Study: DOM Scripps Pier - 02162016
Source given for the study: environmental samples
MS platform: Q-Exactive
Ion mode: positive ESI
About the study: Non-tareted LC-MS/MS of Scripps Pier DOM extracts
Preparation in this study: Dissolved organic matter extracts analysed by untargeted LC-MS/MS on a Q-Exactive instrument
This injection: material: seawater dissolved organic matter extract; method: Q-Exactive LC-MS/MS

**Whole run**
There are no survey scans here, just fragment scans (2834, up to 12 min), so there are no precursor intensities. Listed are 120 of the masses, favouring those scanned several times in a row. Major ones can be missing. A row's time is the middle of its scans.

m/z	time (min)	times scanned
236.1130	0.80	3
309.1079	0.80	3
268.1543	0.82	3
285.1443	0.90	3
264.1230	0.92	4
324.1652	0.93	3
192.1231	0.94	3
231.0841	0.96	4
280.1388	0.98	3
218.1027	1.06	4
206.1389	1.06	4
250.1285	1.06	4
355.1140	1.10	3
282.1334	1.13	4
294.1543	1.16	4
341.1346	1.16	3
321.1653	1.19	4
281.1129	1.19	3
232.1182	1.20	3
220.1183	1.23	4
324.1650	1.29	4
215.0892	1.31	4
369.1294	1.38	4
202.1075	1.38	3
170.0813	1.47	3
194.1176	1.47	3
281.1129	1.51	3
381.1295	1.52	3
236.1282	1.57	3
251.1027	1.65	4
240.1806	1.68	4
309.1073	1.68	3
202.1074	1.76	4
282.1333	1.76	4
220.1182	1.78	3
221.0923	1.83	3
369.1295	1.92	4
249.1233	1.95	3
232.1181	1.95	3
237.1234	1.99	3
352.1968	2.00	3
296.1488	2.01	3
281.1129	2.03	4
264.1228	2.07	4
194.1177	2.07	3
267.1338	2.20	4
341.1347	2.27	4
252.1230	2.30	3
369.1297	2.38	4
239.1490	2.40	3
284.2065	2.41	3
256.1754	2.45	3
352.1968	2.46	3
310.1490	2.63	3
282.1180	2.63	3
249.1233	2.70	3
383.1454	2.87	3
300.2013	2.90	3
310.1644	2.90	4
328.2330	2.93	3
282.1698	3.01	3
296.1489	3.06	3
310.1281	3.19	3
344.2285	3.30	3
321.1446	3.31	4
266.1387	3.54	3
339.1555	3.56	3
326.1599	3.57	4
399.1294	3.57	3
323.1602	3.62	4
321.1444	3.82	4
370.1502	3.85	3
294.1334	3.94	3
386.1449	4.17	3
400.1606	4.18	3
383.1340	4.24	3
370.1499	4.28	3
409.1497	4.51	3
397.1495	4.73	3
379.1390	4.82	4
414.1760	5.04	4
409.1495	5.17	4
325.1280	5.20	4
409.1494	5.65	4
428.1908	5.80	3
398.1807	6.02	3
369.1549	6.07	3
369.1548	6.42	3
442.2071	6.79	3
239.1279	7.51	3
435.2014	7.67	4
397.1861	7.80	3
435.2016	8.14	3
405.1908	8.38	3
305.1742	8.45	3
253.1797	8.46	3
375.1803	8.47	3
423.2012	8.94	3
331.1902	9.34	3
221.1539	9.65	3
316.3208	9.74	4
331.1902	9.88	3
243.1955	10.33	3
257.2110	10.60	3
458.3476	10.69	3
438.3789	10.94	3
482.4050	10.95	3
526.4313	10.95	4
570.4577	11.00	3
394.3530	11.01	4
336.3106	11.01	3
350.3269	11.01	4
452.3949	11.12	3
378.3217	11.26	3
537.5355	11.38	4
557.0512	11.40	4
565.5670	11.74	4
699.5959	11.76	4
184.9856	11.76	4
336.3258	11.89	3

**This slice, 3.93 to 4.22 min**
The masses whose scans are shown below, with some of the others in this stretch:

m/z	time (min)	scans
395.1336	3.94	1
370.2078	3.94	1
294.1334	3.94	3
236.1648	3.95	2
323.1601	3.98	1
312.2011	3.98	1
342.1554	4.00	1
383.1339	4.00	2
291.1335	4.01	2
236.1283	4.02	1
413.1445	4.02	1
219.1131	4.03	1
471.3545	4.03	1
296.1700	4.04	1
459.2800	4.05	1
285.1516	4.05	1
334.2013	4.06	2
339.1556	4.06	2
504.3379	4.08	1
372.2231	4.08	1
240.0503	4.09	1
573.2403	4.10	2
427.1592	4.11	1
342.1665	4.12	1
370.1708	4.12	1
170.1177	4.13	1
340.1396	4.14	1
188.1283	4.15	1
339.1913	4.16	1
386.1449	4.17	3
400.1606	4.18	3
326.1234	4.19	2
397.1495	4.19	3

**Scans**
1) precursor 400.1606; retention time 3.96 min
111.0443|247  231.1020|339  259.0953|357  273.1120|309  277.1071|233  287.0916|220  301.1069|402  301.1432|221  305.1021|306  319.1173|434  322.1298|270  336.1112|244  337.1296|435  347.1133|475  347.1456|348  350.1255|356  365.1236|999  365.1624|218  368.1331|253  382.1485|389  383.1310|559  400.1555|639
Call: Ion formula probably C18H26NO9+. This scan alone may not settle the call.
Peaks: 368.1331 C17H22NO8+; 365.1236 C18H21O8+; 347.1133 C18H19O7+; 337.1296 C17H21O7+; 322.1298 C16H20NO6+; 319.1173 C17H19O6+; 305.1021 C16H17O6+; 301.1069 C17H17O5+; 287.0916 C16H15O5+; 277.1071 C15H17O5+; 273.1120 C16H17O4+; 231.1020 C14H15O3+; 111.0443 C6H7O2+

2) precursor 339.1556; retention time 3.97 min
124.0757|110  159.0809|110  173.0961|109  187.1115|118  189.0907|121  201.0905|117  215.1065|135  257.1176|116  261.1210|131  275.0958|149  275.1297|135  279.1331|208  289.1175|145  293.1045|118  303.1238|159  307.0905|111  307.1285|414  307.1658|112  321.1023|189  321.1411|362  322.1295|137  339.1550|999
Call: Ion formula probably C16H23N2O6+. This ion alone may not settle the call.
Peaks: 339.1550 C16H23N2O6+ precursor; 322.1295 C16H20NO6+; 307.1285 C15H19N2O5+; 289.1175 C15H17N2O4+; 215.1065 C14H15O2+; 201.0905 C13H13O2+; 189.0907 C12H13O2+; 187.1115 C13H15O+; 173.0961 C12H13O+; 159.0809 C11H11O+; 124.0757 C7H10NO+

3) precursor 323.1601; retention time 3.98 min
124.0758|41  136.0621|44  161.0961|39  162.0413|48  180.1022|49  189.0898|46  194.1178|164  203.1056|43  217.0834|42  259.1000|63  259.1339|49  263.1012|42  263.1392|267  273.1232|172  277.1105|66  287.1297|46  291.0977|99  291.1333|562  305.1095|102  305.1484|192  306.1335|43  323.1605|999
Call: Ion formula probably C16H23N2O5+.
Peaks: 323.1605 C16H23N2O5+ precursor; 306.1335 C16H20NO5+; 291.1333 C15H19N2O4+; 273.1232 C15H17N2O3+; 263.1392 C14H19N2O3+; 194.1178 C11H16NO2+; 180.1022 C10H14NO2+; 161.0961 C11H13O+; 124.0758 C7H10NO+

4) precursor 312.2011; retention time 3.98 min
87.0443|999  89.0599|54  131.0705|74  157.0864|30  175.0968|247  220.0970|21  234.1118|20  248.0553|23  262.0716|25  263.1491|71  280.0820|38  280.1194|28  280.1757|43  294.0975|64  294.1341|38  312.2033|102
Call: C13H30NO7+; most likely C13H26O7 as [M+NH4]+. No structure assigned. This scan alone may not settle the call.
Peaks: 312.2033 C13H30NO7+ precursor; 280.1757 C12H26NO6+; 263.1491 C12H23O6+; 131.0705 C6H11O3+; 89.0599 C4H9O2+; 87.0443 C4H7O2+

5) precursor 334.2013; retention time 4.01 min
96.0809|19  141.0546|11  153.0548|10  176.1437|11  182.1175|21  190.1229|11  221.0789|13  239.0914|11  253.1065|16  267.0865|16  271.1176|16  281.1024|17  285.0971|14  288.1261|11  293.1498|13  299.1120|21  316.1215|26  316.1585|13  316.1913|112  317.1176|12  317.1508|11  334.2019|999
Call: C19H28NO4+; most likely C19H27NO4 as [M+H]+. No structure assigned.

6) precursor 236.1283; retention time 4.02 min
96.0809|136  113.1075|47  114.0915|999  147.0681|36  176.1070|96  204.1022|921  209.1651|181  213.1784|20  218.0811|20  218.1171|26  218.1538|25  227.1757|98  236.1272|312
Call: Ion formula C13H18NO3+; adduct and structure open.
Peaks: 236.1272 C13H18NO3+ precursor; 204.1022 C12H14NO2+; 176.1070 C11H14NO+; 114.0915 C6H12NO+; 96.0809 C6H10N+

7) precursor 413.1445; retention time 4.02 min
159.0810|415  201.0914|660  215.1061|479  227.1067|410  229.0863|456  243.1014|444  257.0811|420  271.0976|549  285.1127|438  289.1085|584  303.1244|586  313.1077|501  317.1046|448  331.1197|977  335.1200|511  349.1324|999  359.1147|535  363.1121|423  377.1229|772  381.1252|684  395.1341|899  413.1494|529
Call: C19H25O10+; most likely C19H24O10 as [M+H]+. No structure assigned.
Peaks: 413.1494 C19H25O10+ precursor; 395.1341 C19H23O9+; 377.1229 C19H21O8+; 313.1077 C18H17O5+; 285.1127 C17H17O4+; 271.0976 C16H15O4+; 243.1014 C15H15O3+; 229.0863 C14H13O3+; 227.1067 C15H15O2+; 215.1061 C14H15O2+; 201.0914 C13H13O2+; 159.0810 C11H11O+

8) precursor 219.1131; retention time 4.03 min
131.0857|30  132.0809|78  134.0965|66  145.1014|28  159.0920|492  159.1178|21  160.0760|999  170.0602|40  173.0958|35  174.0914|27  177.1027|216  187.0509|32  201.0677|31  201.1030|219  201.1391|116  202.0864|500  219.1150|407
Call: C12H15N2O2+; most likely C12H14N2O2 as [M+H]+. No structure assigned. Class: Indoles and derivatives.
Peaks: 219.1150 C12H15N2O2+ precursor; 202.0864 C12H12NO2+; 201.1030 C12H13N2O+; 177.1027 C10H13N2O+; 170.0602 C11H8NO+; 160.0760 C10H10NO+; 159.0920 C10H11N2+; 134.0965 C9H12N+; 132.0809 C9H10N+
Candidates for C12H14N2O2 [M+H]+, with the chance of each: N-Acetylserotonin, CC(=O)NCCc1c[nH]c2ccc(O)cc12 0.11; 3a-acetoxyl-1,2,3,3a,8,8a-hexahydropyrrolo-[2,3-b]indol, CC(=O)OC12CCNC1Nc1ccccc12 0.03; other 0.86

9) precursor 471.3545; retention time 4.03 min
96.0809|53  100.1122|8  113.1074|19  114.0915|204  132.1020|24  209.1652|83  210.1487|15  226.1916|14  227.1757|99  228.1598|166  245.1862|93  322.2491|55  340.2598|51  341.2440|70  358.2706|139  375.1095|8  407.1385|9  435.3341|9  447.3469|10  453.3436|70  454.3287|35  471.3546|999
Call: Likely NCCCCCC(=O)NCCCCCC(=O)NCCCCCC(=O)NCCCCCC(=O)O (C24H46N4O5, [M+H]+). Class: Fatty Acyls.
Peaks: 471.3546 C24H47N4O5+ precursor; 454.3287 C24H44N3O5+; 453.3436 C24H45N4O4+; 435.3341 C24H43N4O3+; 358.2706 C18H36N3O4+ (*NCCCCCC(=O)NCCCCCC(=O)NCCCCCC(=O)O); 341.2440 C18H33N2O4+ (*CCCCCC(=O)NCCCCCC(=O)NCCCCCC(=O)O); 340.2598 C18H34N3O3+ (*C(=O)CCCCCNC(=O)CCCCCNC(=O)CCCCCN); 322.2491 C18H32N3O2+; 245.1862 C12H25N2O3+ (*NCCCCCC(=O)NCCCCCC(=O)O); 228.1598 C12H22NO3+ (*CCCCCC(=O)NCCCCCC(=O)O); 227.1757 C12H23N2O2+ (*C(=O)CCCCCNC(=O)CCCCCN); 226.1916 C12H24N3O+; 210.1487 C12H20NO2+; 209.1652 C12H21N2O+; 132.1020 C6H14NO2+ (*NCCCCCC(=O)O); 114.0915 C6H12NO+ (*C(=O)CCCCCN); 113.1074 C6H13N2+; 100.1122 C6H14N+; 96.0809 C6H10N+
Candidates for C24H46N4O5 [M+H]+, with the chance of each: NCCCCCC(=O)NCCCCCC(=O)NCCCCCC(=O)NCCCCCC(=O)O 0.77; other 0.23

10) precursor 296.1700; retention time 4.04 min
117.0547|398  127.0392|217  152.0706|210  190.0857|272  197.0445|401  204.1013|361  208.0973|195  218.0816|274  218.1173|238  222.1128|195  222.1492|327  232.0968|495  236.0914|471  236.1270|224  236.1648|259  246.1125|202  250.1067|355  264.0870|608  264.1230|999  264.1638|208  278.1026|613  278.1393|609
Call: By mass alone: 117.0547 C5H9O3+.

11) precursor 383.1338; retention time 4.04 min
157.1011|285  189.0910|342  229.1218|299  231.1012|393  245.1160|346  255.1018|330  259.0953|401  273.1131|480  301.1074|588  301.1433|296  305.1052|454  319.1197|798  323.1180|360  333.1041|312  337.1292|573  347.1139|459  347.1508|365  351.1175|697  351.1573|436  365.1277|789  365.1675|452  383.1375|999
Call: C18H23O9+; most likely C18H22O9 as [M+H]+. No structure assigned.
Peaks: 383.1375 C18H23O9+ precursor; 347.1139 C18H19O7+; 337.1292 C17H21O7+; 301.1074 C17H17O5+; 273.1131 C16H17O4+; 255.1018 C16H15O3+; 231.1012 C14H15O3+; 229.1218 C15H17O2+; 189.0910 C12H13O2+; 157.1011 C12H13+

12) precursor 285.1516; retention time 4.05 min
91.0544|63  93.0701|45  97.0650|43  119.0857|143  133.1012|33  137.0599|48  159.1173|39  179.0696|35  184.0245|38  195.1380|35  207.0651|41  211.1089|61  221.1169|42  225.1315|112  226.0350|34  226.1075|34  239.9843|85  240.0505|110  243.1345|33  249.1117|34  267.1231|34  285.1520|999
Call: Ion formula probably C15H25O3S+. This scan alone may not settle the call.
Peaks: 285.1520 C15H25O3S+ precursor; 225.1315 C13H21OS+; 221.1169 C13H17O3+; 195.1380 C12H19O2+; 179.0696 C10H11O3+; 159.1173 C12H15+; 137.0599 C8H9O2+; 133.1012 C10H13+; 119.0857 C9H11+; 97.0650 C6H9O+; 93.0701 C7H9+; 91.0544 C7H7+

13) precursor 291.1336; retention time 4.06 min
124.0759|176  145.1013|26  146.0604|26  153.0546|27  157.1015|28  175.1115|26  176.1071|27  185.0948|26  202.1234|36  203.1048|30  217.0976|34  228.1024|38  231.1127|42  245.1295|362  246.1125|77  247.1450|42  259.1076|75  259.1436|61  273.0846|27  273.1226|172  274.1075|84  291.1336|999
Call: Ion formula C15H19N2O4+; adduct and structure open.
Peaks: 291.1336 C15H19N2O4+ precursor; 274.1075 C15H16NO4+; 259.1076 C14H15N2O3+; 247.1450 C14H19N2O2+; 246.1125 C14H16NO3+; 245.1295 C14H17N2O2+; 231.1127 C13H15N2O2+; 228.1024 C14H14NO2+; 217.0976 C12H13N2O2+; 202.1234 C13H16NO+; 176.1071 C11H14NO+; 175.1115 C12H15O+; 157.1015 C12H13+; 153.0546 C8H9O3+; 146.0604 C9H8NO+; 145.1013 C11H13+; 124.0759 C7H10NO+

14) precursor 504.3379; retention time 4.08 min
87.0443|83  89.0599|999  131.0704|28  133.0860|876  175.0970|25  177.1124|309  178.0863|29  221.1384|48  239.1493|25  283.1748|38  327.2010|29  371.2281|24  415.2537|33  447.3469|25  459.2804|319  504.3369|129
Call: Tentatively CCOCCOCCOCCOCCOCCOCCOCCOCCOCCOCCO (C22H46O11, [M+NH4]+). Class: Organooxygen compounds.
Peaks: 504.3369 C22H50NO11+ precursor; 459.2804 C20H43O11+; 221.1384 C10H21O5+; 177.1124 C8H17O4+; 133.0860 C6H13O3+; 89.0599 C4H9O2+; 87.0443 C4H7O2+
Candidates for C22H46O11 [M+NH4]+, with the chance of each: CCOCCOCCOCCOCCOCCOCCOCCOCCOCCOCCO 0.64; OCCOCCOCCOCCOCCCCOCCOCCOCCOCCOCCO 0.03; other 0.33

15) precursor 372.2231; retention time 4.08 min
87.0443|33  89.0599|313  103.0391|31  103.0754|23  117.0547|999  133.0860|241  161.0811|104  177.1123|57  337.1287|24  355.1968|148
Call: Likely COC(=O)COCCOCCOCCOCCOCCOCCO (C15H30O9, [M+NH4]+). Class: Carboxylic acids and derivatives.
Peaks: 355.1968 C15H31O9+; 177.1123 C8H17O4+ (*CCOCCOCCOCCO); 161.0811 C7H13O4+; 133.0860 C6H13O3+ (*CCOCCOCCO); 117.0547 C5H9O3+; 89.0599 C4H9O2+ (*CCOCCO)
Candidates for C15H30O9 [M+NH4]+, with the chance of each: COC(=O)COCCOCCOCCOCCOCCOCCO 0.73; O=C(O)CCOCCOCCOCCOCCOCCOCCO 0.05; other 0.22

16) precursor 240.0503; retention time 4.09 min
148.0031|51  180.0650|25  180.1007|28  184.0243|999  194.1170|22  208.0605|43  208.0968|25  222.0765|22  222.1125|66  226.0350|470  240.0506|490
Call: Ion formula probably C10H10NO6+.
Peaks: 240.0506 C10H10NO6+ precursor; 226.0350 C9H8NO6+; 184.0243 C7H6NO5+
Candidates for C10H9NO6 [M+H]+, with the chance of each: 2,6-bis(methoxycarbonyl)pyridine-4-carboxylic acid, COC(=O)c1cc(C(=O)O)cc(C(=O)OC)n1 0.41; 4,6-bis(methoxycarbonyl)pyridine-2-carboxylic acid, COC(=O)c1cc(C(=O)O)nc(C(=O)OC)c1 0.05; other 0.54

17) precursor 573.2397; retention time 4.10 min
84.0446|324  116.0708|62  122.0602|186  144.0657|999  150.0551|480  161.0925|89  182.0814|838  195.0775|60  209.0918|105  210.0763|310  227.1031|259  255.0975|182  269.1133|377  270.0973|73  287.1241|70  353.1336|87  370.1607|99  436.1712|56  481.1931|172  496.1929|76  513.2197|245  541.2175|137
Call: Ion formula C24H37N4O12+; adduct and structure open. Class: Carboxylic acids and derivatives.
Peaks: 513.2197 C22H33N4O10+; 496.1929 C22H30N3O10+; 481.1931 C21H29N4O9+; 436.1712 C20H26N3O8+; 370.1607 C16H24N3O7+; 353.1336 C16H21N2O7+; 287.1241 C12H19N2O6+; 270.0973 C12H16NO6+; 269.1133 C12H17N2O5+; 255.0975 C11H15N2O5+; 227.1031 C10H15N2O4+; 210.0763 C10H12NO4+; 209.0918 C10H13N2O3+; 195.0775 C9H11N2O3+; 182.0814 C9H12NO3+; 161.0925 C6H13N2O3+; 150.0551 C8H8NO2+; 144.0657 C6H10NO3+; 122.0602 C7H8NO+; 116.0708 C5H10NO2+; 84.0446 C4H6NO+

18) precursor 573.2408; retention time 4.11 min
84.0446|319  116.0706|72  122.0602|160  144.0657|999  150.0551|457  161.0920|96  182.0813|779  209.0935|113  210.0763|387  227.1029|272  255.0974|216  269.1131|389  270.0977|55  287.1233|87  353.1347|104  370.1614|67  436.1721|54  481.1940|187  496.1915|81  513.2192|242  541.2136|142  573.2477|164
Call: Ion formula C24H37N4O12+; adduct and structure open. Class: Carboxylic acids and derivatives.
Peaks: 573.2477 C24H37N4O12+ precursor; 541.2136 C23H33N4O11+; 513.2192 C22H33N4O10+; 496.1915 C22H30N3O10+; 481.1940 C21H29N4O9+; 436.1721 C20H26N3O8+; 370.1614 C16H24N3O7+; 353.1347 C16H21N2O7+; 287.1233 C12H19N2O6+; 270.0977 C12H16NO6+; 269.1131 C12H17N2O5+; 255.0974 C11H15N2O5+; 227.1029 C10H15N2O4+; 210.0763 C10H12NO4+; 182.0813 C9H12NO3+; 161.0920 C6H13N2O3+; 150.0551 C8H8NO2+; 144.0657 C6H10NO3+; 122.0602 C7H8NO+; 116.0706 C5H10NO2+; 84.0446 C4H6NO+

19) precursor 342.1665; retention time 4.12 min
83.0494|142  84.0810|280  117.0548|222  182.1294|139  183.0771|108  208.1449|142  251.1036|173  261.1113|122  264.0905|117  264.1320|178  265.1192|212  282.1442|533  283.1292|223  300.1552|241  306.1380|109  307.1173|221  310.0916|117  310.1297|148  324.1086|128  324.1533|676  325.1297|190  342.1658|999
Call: C15H24N3O6+; most likely C15H23N3O6 as [M+H]+. No structure assigned. Class: Carboxylic acids and derivatives.
Peaks: 342.1658 C15H24N3O6+ precursor; 300.1552 C13H22N3O5+; 283.1292 C13H19N2O5+; 282.1442 C13H20N3O4+; 265.1192 C13H17N2O4+; 261.1113 C13H15N3O3+•; 251.1036 C12H15N2O4+; 208.1449 C11H18N3O+; 183.0771 C8H11N2O3+; 182.1294 C9H16N3O+; 117.0548 C5H9O3+; 84.0810 C5H10N+; 83.0494 C5H7O+

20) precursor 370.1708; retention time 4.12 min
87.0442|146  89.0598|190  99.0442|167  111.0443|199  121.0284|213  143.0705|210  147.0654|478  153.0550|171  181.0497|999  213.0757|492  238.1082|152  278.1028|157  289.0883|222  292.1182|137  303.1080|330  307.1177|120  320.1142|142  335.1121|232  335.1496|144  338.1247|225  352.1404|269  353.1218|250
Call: C14H28NO10+; most likely C14H24O10 as [M+NH4]+. No structure assigned.
Peaks: 303.1080 C13H19O8+; 238.1082 C12H16NO4+; 181.0497 C9H9O4+; 153.0550 C8H9O3+; 147.0654 C6H11O4+; 143.0705 C7H11O3+; 121.0284 C7H5O2+; 111.0443 C6H7O2+; 99.0442 C5H7O2+; 89.0598 C4H9O2+; 87.0442 C4H7O2+

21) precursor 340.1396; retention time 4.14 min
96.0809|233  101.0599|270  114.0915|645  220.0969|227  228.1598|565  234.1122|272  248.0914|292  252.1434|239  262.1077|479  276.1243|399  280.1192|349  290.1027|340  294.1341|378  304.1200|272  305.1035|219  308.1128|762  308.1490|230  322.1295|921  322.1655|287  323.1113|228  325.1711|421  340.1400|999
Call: Ion formula C16H22NO7+; adduct and structure open.
Peaks: 340.1400 C16H22NO7+ precursor; 322.1295 C16H20NO6+; 308.1128 C15H18NO6+; 294.1341 C15H20NO5+; 290.1027 C15H16NO5+; 280.1192 C14H18NO5+; 276.1243 C15H18NO4+; 262.1077 C14H16NO4+; 248.0914 C13H14NO4+; 234.1122 C13H16NO3+; 220.0969 C12H14NO3+; 114.0915 C6H12NO+; 101.0599 C5H9O2+; 96.0809 C6H10N+

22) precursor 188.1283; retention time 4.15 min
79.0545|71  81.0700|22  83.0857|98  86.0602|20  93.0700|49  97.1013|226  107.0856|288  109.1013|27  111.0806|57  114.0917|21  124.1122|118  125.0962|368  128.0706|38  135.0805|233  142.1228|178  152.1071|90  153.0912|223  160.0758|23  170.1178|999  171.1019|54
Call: Tentatively 9-amino-9-oxononanoic acid, NC(=O)CCCCCCCC(=O)O (C9H17NO3, [M+H]+). Class: Fatty Acyls.
Peaks: 171.1019 C9H15O3+; 170.1178 C9H16NO2+; 153.0912 C9H13O2+; 152.1071 C9H14NO+; 142.1228 C8H16NO+; 135.0805 C9H11O+; 125.0962 C8H13O+; 124.1122 C8H14N+; 111.0806 C7H11O+; 107.0856 C8H11+; 97.1013 C7H13+; 93.0700 C7H9+; 83.0857 C6H11+; 79.0545 C6H7+
Candidates for C9H17NO3 [M+H]+, with the chance of each: 9-amino-9-oxononanoic acid, NC(=O)CCCCCCCC(=O)O 0.53; 8-amino-7-oxononanoic acid, CC(N)C(=O)CCCCCC(=O)O 0.07; 8-amino-2-methyl-8-oxooctanoic acid, CC(CCCCCC(N)=O)C(=O)O 0.05; other 0.35

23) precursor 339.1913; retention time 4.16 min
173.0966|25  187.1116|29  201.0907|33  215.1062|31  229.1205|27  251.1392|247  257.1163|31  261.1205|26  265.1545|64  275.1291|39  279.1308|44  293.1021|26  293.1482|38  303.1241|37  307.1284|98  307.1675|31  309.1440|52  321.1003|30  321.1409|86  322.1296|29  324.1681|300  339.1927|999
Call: Not annotated.

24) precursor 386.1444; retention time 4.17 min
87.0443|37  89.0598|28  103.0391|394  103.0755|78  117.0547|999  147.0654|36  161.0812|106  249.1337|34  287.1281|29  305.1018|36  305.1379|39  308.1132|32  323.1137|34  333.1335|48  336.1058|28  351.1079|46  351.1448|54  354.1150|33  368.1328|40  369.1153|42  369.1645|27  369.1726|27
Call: Ion formula C17H24NO9+; adduct and structure open.
Peaks: 351.1079 C17H19O8+; 161.0812 C7H13O4+; 117.0547 C5H9O3+; 103.0755 C5H11O2+; 103.0391 C4H7O3+

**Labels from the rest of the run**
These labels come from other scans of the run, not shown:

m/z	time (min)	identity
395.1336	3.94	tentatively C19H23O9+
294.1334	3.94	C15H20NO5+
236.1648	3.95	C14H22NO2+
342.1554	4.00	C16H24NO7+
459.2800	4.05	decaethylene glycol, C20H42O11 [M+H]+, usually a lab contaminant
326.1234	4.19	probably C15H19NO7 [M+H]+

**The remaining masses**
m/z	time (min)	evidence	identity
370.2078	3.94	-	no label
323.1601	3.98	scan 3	tentatively C16H23N2O5+
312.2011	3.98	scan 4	probably C13H26O7 [M+NH4]+
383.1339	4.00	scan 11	probably C18H22O9 [M+H]+
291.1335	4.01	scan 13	C15H19N2O4+
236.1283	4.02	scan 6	C13H18NO3+
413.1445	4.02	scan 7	probably C19H24O10 [M+H]+
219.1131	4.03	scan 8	probably C12H14N2O2 [M+H]+
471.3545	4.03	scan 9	likely NCCCCCC(=O)NCCCCCC(=O)NCCCCCC(=O)NCCCCCC(=O)O, C24H46N4O5 [M+H]+, usually a lab contaminant
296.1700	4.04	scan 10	no label
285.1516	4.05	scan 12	tentatively C15H25O3S+
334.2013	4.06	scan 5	probably C19H27NO4 [M+H]+
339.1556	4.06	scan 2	tentatively C16H23N2O6+
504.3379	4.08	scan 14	tentatively CCOCCOCCOCCOCCOCCOCCOCCOCCOCCOCCO, C22H46O11 [M+NH4]+, usually a lab contaminant
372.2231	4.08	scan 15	likely COC(=O)COCCOCCOCCOCCOCCOCCO, C15H30O9 [M+NH4]+, usually a lab contaminant
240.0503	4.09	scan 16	tentatively C10H10NO6+
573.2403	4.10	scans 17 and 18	C24H37N4O12+
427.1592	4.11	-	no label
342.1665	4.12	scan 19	probably C15H23N3O6 [M+H]+
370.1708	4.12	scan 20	probably C14H24O10 [M+NH4]+
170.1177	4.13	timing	probably [M+H-H2O]+ of the molecule that gives 188.1283 (tentatively 9-amino-9-oxononanoic acid)
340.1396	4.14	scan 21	C16H22NO7+
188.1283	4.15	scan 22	tentatively 9-amino-9-oxononanoic acid, C9H17NO3 [M+H]+
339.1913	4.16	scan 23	no label
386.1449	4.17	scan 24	C17H24NO9+
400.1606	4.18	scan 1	tentatively C18H26NO9+
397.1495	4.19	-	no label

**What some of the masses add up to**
- At 4.15 min, 2 masses probably come from one molecule, tentatively 9-amino-9-oxononanoic acid (C9H17NO3): 188.1283 [M+H]+ and 170.1177 [M+H-H2O]+.